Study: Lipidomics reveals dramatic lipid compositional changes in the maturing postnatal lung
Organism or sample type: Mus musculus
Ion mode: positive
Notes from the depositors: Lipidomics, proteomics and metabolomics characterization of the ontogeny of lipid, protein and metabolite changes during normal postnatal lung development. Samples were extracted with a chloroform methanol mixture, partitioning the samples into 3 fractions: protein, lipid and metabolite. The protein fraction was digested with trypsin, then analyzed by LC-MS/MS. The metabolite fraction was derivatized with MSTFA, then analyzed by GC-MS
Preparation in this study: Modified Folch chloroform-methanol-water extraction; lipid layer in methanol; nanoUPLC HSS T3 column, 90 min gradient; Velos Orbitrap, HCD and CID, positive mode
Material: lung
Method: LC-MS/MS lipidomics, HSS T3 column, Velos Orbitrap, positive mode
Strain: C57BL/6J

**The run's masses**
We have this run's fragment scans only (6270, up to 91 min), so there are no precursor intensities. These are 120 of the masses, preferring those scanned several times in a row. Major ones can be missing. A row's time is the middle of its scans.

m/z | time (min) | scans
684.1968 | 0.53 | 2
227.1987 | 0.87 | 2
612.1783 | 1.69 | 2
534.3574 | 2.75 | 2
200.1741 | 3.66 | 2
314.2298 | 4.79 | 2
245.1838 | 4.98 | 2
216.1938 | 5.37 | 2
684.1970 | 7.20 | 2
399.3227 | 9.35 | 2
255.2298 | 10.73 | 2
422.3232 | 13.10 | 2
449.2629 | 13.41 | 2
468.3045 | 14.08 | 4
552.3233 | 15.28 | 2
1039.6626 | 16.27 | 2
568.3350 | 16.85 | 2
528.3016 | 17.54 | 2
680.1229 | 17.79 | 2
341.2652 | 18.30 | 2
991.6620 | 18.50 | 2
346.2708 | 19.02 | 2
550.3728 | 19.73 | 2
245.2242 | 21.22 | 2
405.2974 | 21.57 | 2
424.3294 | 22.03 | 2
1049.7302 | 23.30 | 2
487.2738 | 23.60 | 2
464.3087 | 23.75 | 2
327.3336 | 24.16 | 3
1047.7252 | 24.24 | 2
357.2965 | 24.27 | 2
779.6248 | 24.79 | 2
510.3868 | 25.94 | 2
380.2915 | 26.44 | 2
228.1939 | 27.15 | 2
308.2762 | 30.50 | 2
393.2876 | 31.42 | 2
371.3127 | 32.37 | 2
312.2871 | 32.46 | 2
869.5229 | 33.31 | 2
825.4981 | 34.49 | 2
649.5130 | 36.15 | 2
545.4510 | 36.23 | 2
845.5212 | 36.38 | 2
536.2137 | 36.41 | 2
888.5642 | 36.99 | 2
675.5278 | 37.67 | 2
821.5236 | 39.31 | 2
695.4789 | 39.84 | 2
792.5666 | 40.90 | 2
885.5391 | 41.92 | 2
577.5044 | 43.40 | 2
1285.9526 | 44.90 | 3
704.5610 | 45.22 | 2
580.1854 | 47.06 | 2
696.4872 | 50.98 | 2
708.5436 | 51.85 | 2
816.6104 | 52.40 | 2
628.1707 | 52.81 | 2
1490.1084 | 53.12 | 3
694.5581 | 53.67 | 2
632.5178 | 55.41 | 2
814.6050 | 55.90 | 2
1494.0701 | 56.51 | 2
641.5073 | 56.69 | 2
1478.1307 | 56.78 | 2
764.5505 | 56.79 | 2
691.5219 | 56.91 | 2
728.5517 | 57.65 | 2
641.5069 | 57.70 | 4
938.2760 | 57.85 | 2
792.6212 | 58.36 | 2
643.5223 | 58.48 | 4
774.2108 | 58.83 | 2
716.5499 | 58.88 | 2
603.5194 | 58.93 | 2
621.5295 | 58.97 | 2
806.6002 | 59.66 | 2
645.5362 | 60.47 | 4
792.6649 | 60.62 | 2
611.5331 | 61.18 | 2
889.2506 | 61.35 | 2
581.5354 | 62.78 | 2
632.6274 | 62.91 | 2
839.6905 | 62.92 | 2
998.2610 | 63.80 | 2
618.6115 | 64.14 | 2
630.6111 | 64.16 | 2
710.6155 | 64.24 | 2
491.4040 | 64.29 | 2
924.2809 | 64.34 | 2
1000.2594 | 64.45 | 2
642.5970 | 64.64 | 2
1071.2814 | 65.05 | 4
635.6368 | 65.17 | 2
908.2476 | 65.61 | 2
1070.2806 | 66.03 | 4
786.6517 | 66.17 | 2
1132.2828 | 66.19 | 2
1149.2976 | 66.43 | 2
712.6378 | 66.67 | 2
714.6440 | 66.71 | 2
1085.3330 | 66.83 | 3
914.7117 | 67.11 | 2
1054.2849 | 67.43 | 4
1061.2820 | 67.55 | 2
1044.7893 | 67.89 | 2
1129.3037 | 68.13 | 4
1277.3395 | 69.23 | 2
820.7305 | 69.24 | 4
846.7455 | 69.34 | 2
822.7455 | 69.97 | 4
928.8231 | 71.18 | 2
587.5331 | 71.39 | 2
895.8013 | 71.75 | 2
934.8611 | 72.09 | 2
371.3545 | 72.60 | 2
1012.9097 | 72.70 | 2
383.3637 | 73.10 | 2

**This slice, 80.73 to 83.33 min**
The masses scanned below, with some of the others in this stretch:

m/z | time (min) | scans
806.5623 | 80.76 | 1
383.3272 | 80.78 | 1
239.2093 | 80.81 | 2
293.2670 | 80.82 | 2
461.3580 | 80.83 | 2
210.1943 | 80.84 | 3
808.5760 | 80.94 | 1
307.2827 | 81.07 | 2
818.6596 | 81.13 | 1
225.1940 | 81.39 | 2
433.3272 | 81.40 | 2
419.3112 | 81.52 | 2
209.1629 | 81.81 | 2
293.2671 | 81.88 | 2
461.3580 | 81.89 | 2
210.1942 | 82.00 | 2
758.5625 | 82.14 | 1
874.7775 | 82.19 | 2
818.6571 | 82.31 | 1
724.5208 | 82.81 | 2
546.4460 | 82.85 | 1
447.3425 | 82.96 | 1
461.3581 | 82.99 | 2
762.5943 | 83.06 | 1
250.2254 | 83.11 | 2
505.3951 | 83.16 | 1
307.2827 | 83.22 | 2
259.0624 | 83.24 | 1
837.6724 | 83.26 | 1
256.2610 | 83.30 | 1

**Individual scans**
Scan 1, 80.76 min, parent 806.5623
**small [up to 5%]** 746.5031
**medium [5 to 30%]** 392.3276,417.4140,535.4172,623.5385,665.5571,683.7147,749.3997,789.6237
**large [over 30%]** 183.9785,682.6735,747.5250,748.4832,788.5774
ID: Best ion formula, uncertain: C46H81NO8P+.
Assigned peaks:
m/z 748.4832 C42H71NO8P+ (loss of C4H10)
m/z 747.5250 C44H76O7P+ (loss of C2H5NO)
m/z 665.5571 C41H78O4P+
m/z 392.3276 C28H42N+

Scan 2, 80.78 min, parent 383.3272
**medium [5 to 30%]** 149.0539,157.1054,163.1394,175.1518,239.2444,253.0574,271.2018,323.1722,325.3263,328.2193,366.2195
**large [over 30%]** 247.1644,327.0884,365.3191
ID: Likely formula C27H42O ([M+H]+, ion C27H43O+). Much of the strong signal is not assigned to this ion.

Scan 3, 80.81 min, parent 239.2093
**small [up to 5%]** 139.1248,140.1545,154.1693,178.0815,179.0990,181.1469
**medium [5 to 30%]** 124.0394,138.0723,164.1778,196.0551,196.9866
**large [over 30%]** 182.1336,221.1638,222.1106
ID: The ion is C14H27N2O+. This scan alone may not settle the call. Much of the strong signal is not assigned to this ion.

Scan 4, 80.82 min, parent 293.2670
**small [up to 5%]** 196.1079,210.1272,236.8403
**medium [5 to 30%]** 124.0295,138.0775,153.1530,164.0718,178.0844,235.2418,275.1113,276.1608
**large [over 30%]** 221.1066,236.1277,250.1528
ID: The ion is C17H33N4+. This scan alone may not settle the call. Much of the strong signal is not assigned to this ion.

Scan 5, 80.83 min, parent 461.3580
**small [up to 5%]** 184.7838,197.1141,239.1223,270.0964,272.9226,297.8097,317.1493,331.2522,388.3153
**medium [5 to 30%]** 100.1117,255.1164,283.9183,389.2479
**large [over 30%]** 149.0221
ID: Likely formula C29H48O4 ([M+H]+, ion C29H49O4+).
Possible structures for C29H48O4 [M+H]+ (probability):
0.20 1-O-decyl 2-O-undecyl benzene-1,2-dicarboxylate, CCCCCCCCCCCOC(=O)c1ccccc1C(=O)OCCCCCCCCCC
0.07 2-henicosoxycarbonylbenzoic acid, CCCCCCCCCCCCCCCCCCCCCOC(=O)c1ccccc1C(=O)O
0.73 other
Assigned peaks:
m/z 149.0221 C8H5O3+

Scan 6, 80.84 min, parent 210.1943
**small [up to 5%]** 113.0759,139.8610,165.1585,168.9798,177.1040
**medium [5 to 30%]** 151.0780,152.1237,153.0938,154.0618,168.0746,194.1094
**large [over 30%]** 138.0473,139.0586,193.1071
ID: The ion is C12H24N3+. This scan alone may not settle the call. Much of the strong signal is not assigned to this ion.

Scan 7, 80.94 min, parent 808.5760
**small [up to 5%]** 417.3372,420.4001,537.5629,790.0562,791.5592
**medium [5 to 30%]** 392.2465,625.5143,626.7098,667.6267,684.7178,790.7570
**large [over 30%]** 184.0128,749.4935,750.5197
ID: Best ion formula, uncertain: C44H84NNaO8P+.

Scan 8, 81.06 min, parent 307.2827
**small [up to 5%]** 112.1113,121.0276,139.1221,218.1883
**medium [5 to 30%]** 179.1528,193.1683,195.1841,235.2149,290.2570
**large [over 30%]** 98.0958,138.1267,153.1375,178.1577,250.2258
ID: Likely formula C18H34N4 ([M+H]+, ion C18H35N4+).
Possible structures for C18H34N4 [M+H]+ (probability):
0.22 CC1(C)CC(=NN=C2CC(C)(C)NC(C)(C)C2)CC(C)(C)N1
0.09 CCC1CC(=NN=C2CC(C)(C)NC(C)(C)C2)CC(C)(C)N1
0.69 other
Assigned peaks:
m/z 290.2570 C18H32N3+ (loss of NH3)
m/z 250.2258 C15H28N3+ (loss of C3H7N)
m/z 235.2149 C15H27N2+ (loss of C3H8N2)
m/z 218.1883 C15H24N+ (loss of C3H11N3)
m/z 195.1841 C12H23N2+
m/z 193.1683 C12H21N2+
m/z 179.1528 C11H19N2+
m/z 178.1577 C12H20N+
m/z 153.1375 C9H17N2+
m/z 139.1221 C8H15N2+
m/z 138.1267 C9H16N+
m/z 98.0958 C6H12N+

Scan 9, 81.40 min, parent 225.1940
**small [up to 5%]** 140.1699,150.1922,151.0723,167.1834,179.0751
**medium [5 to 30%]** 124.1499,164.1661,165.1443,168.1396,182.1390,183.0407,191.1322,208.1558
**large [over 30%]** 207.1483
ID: The ion is C13H25N2O+. This scan alone may not settle the call. Much of the strong signal is not assigned to this ion.

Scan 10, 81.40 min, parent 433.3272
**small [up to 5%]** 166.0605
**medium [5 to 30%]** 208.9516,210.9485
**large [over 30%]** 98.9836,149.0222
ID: Best ion formula, uncertain: C27H45O4+. Much of the strong signal is not assigned to this ion.

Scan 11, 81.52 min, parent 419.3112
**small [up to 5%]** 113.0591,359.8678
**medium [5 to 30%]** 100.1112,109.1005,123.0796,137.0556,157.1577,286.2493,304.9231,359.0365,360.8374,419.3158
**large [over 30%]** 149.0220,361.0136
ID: [M+H]+ of C26H42O4; a weak lead is Diisononyl phthalate, CC(C)CCCCCCOC(=O)c1ccccc1C(=O)OCCCCCCC(C)C or something close to it.
Possible structures for C26H42O4 [M+H]+ (probability):
0.24 Diisononyl phthalate, CC(C)CCCCCCOC(=O)c1ccccc1C(=O)OCCCCCCC(C)C
0.76 other
Assigned peaks:
m/z 419.3158 C26H43O4+ (precursor)
m/z 157.1577 C10H21O+
m/z 149.0220 C8H5O3+
m/z 123.0796 C8H11O+
m/z 113.0591 C6H9O2+
m/z 109.1005 C8H13+

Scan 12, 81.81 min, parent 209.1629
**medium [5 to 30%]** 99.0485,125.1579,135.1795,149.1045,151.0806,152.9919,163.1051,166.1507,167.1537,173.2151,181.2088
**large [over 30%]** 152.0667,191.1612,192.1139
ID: The ion is C12H21N2O+. This scan alone may not settle the call. Much of the strong signal is not assigned to this ion.

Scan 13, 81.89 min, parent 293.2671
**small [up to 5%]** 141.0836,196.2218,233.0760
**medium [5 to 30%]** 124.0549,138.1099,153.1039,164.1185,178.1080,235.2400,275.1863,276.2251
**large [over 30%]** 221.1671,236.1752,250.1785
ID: The ion is C17H33N4+. This scan alone may not settle the call. Much of the strong signal is not assigned to this ion.

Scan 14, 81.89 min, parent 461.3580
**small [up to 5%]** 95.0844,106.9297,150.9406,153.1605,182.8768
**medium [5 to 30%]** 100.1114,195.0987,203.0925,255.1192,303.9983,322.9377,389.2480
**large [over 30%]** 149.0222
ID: Likely formula C29H48O4 ([M+H]+, ion C29H49O4+).
Possible structures for C29H48O4 [M+H]+ (probability):
0.16 1-O-decyl 2-O-undecyl benzene-1,2-dicarboxylate, CCCCCCCCCCCOC(=O)c1ccccc1C(=O)OCCCCCCCCCC
0.10 2-henicosoxycarbonylbenzoic acid, CCCCCCCCCCCCCCCCCCCCCOC(=O)c1ccccc1C(=O)O
0.03 2-O-heptan-2-yl 1-O-tetradecyl benzene-1,2-dicarboxylate, CCCCCCCCCCCCCCOC(=O)c1ccccc1C(=O)OC(C)CCCCC
0.71 other
Assigned peaks:
m/z 149.0222 C8H5O3+
m/z 95.0844 C7H11+

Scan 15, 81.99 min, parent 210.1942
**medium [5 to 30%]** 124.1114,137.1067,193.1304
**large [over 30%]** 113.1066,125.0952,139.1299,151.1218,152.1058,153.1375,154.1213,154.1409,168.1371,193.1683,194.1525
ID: The ion is C12H24N3+. This scan alone may not settle the call. Much of the strong signal is not assigned to this ion.

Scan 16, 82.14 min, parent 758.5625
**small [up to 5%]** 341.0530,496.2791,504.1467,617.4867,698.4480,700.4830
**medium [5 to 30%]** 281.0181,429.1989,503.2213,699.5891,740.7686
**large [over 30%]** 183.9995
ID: A weak lead: PC 34:2, C42H80NO8P, [M+H]+.
Assigned peaks:
m/z 617.4867 C35H70O6P+
m/z 183.9995 C3H7NO6P+

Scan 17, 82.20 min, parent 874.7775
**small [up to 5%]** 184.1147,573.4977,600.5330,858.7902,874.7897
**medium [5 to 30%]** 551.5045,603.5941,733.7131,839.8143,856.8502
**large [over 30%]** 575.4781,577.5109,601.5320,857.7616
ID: Best ion formula, uncertain: C55H104NO6+.

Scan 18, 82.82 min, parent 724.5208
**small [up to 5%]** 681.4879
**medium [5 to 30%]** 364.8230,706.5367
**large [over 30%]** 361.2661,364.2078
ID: The ion is C41H75NO7P+. This scan alone may not settle the call.

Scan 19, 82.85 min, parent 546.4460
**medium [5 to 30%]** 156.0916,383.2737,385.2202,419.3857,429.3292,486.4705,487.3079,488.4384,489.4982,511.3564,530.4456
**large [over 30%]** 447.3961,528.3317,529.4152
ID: Best ion formula, uncertain: C34H60NO4+.

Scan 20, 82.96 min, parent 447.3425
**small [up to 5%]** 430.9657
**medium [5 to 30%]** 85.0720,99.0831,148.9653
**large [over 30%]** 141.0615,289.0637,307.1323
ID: Best ion formula, uncertain: C28H47O4+. Much of the strong signal is not assigned to this ion.

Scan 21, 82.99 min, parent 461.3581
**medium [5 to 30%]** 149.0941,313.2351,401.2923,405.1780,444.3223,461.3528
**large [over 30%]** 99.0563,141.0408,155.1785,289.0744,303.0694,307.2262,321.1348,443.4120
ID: The ion is C29H49O4+. This scan alone may not settle the call. Much of the strong signal is not assigned to this ion.

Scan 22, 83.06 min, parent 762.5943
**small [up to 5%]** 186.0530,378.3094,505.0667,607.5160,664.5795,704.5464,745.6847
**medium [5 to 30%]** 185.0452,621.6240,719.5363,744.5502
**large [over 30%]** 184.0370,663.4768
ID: A weak lead: PC 34:0, C42H84NO8P, [M+H]+.
Assigned peaks:
m/z 184.0370 C11H6NO2+

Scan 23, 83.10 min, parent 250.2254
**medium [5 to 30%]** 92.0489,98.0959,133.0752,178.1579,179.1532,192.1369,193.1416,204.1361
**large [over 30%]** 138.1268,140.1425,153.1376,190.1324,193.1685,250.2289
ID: Small ions: 153.1376 C9H17N2+, 140.1425 C9H18N+, 138.1268 C9H16N+, 98.0959 C6H12N+, 92.0489 C6H6N+.

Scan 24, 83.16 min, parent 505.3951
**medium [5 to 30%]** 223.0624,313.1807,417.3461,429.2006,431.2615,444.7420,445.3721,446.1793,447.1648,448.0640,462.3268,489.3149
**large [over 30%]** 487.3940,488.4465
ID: Best ion formula, uncertain: C30H53N2O4+.

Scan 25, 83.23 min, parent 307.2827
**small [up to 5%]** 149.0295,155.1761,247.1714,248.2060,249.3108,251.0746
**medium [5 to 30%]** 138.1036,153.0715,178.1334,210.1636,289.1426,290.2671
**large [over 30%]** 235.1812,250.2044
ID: The ion is C18H35N4+. This scan alone may not settle the call. Much of the strong signal is not assigned to this ion.

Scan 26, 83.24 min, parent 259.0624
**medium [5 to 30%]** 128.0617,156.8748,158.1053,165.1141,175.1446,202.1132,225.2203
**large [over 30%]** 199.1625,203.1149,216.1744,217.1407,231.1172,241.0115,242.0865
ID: Unknown.

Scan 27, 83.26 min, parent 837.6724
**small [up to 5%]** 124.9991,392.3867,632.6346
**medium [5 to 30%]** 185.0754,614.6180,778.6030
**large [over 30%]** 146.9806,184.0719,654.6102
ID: Likely the lipid SM 42:1;O2 (C47H95N2O6P, [M+Na]+).
Assigned peaks:
m/z 778.6030 C44H86NNaO6P+ (loss of C3H9N)
m/z 654.6102 C42H81NNaO2+
m/z 146.9806 C2H5NaO4P+

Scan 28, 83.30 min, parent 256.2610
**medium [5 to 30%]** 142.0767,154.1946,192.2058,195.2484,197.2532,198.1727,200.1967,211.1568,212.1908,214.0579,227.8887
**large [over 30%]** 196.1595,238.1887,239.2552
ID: Best ion formula, uncertain: C16H34NO+. Much of the strong signal is not assigned to this ion.

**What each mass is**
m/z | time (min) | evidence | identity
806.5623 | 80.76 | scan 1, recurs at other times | tentatively C46H81NO8P+ (perhaps background, or a peak's tail)
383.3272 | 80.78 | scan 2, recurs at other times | probably C27H42O [M+H]+ (the spectrum may be mixed) (perhaps background, or a peak's tail)
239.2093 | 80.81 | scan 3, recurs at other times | probably C14H27N2O+ (the spectrum may be mixed) (perhaps background, or a peak's tail)
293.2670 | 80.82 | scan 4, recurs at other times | probably C17H33N4+ (the spectrum may be mixed) (perhaps background, or a peak's tail)
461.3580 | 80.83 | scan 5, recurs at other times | probably C29H48O4 [M+H]+ (perhaps background, or a peak's tail)
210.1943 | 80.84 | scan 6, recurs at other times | probably C12H24N3+ (the spectrum may be mixed) (perhaps background, or a peak's tail)
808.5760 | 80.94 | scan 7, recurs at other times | tentatively C44H84NNaO8P+ (perhaps background, or a peak's tail)
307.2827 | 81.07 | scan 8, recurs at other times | probably C18H34N4 [M+H]+ (perhaps background, or a peak's tail)
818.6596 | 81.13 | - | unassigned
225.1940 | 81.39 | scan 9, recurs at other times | probably C13H25N2O+ (the spectrum may be mixed) (perhaps background, or a peak's tail)
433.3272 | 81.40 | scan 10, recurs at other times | tentatively C27H45O4+ (the spectrum may be mixed) (perhaps background, or a peak's tail)
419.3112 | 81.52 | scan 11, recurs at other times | tentatively Diisononyl phthalate or an isomer, C26H42O4 [M+H]+, usually a lab contaminant (perhaps background, or a peak's tail)
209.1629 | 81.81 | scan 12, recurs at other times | probably C12H21N2O+ (the spectrum may be mixed) (perhaps background, or a peak's tail)
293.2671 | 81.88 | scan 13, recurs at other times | probably C17H33N4+ (the spectrum may be mixed) (perhaps background, or a peak's tail)
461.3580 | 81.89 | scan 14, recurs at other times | probably C29H48O4 [M+H]+ (perhaps background, or a peak's tail)
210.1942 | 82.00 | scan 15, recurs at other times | probably C12H24N3+ (the spectrum may be mixed) (perhaps background, or a peak's tail)
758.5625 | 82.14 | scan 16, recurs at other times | tentatively PC 34:2, C42H80NO8P [M+H]+ (perhaps background, or a peak's tail)
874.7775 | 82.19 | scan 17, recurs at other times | tentatively C55H104NO6+ (perhaps background, or a peak's tail)
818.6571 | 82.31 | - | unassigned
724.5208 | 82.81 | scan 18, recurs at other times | probably C41H75NO7P+ (perhaps background, or a peak's tail)
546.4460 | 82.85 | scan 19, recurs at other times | tentatively C34H60NO4+ (perhaps background, or a peak's tail)
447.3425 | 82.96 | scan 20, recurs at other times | tentatively C28H47O4+ (the spectrum may be mixed) (perhaps background, or a peak's tail)
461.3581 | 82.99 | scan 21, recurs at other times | probably C29H49O4+ (the spectrum may be mixed) (perhaps background, or a peak's tail)
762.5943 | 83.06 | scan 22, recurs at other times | tentatively PC 34:0, C42H84NO8P [M+H]+ (perhaps background, or a peak's tail)
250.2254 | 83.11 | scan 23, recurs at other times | unassigned (perhaps background, or a peak's tail)
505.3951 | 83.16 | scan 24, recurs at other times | tentatively C30H53N2O4+ (perhaps background, or a peak's tail)
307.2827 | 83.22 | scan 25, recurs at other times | probably C18H35N4+ (the spectrum may be mixed) (perhaps background, or a peak's tail)
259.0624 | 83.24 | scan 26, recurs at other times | unassigned (perhaps background, or a peak's tail)
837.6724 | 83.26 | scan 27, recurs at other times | likely SM 42:1;O2, C47H95N2O6P [M+Na]+ (perhaps background, or a peak's tail)
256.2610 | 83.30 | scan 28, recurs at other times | tentatively C16H34NO+ (the spectrum may be mixed) (perhaps background, or a peak's tail)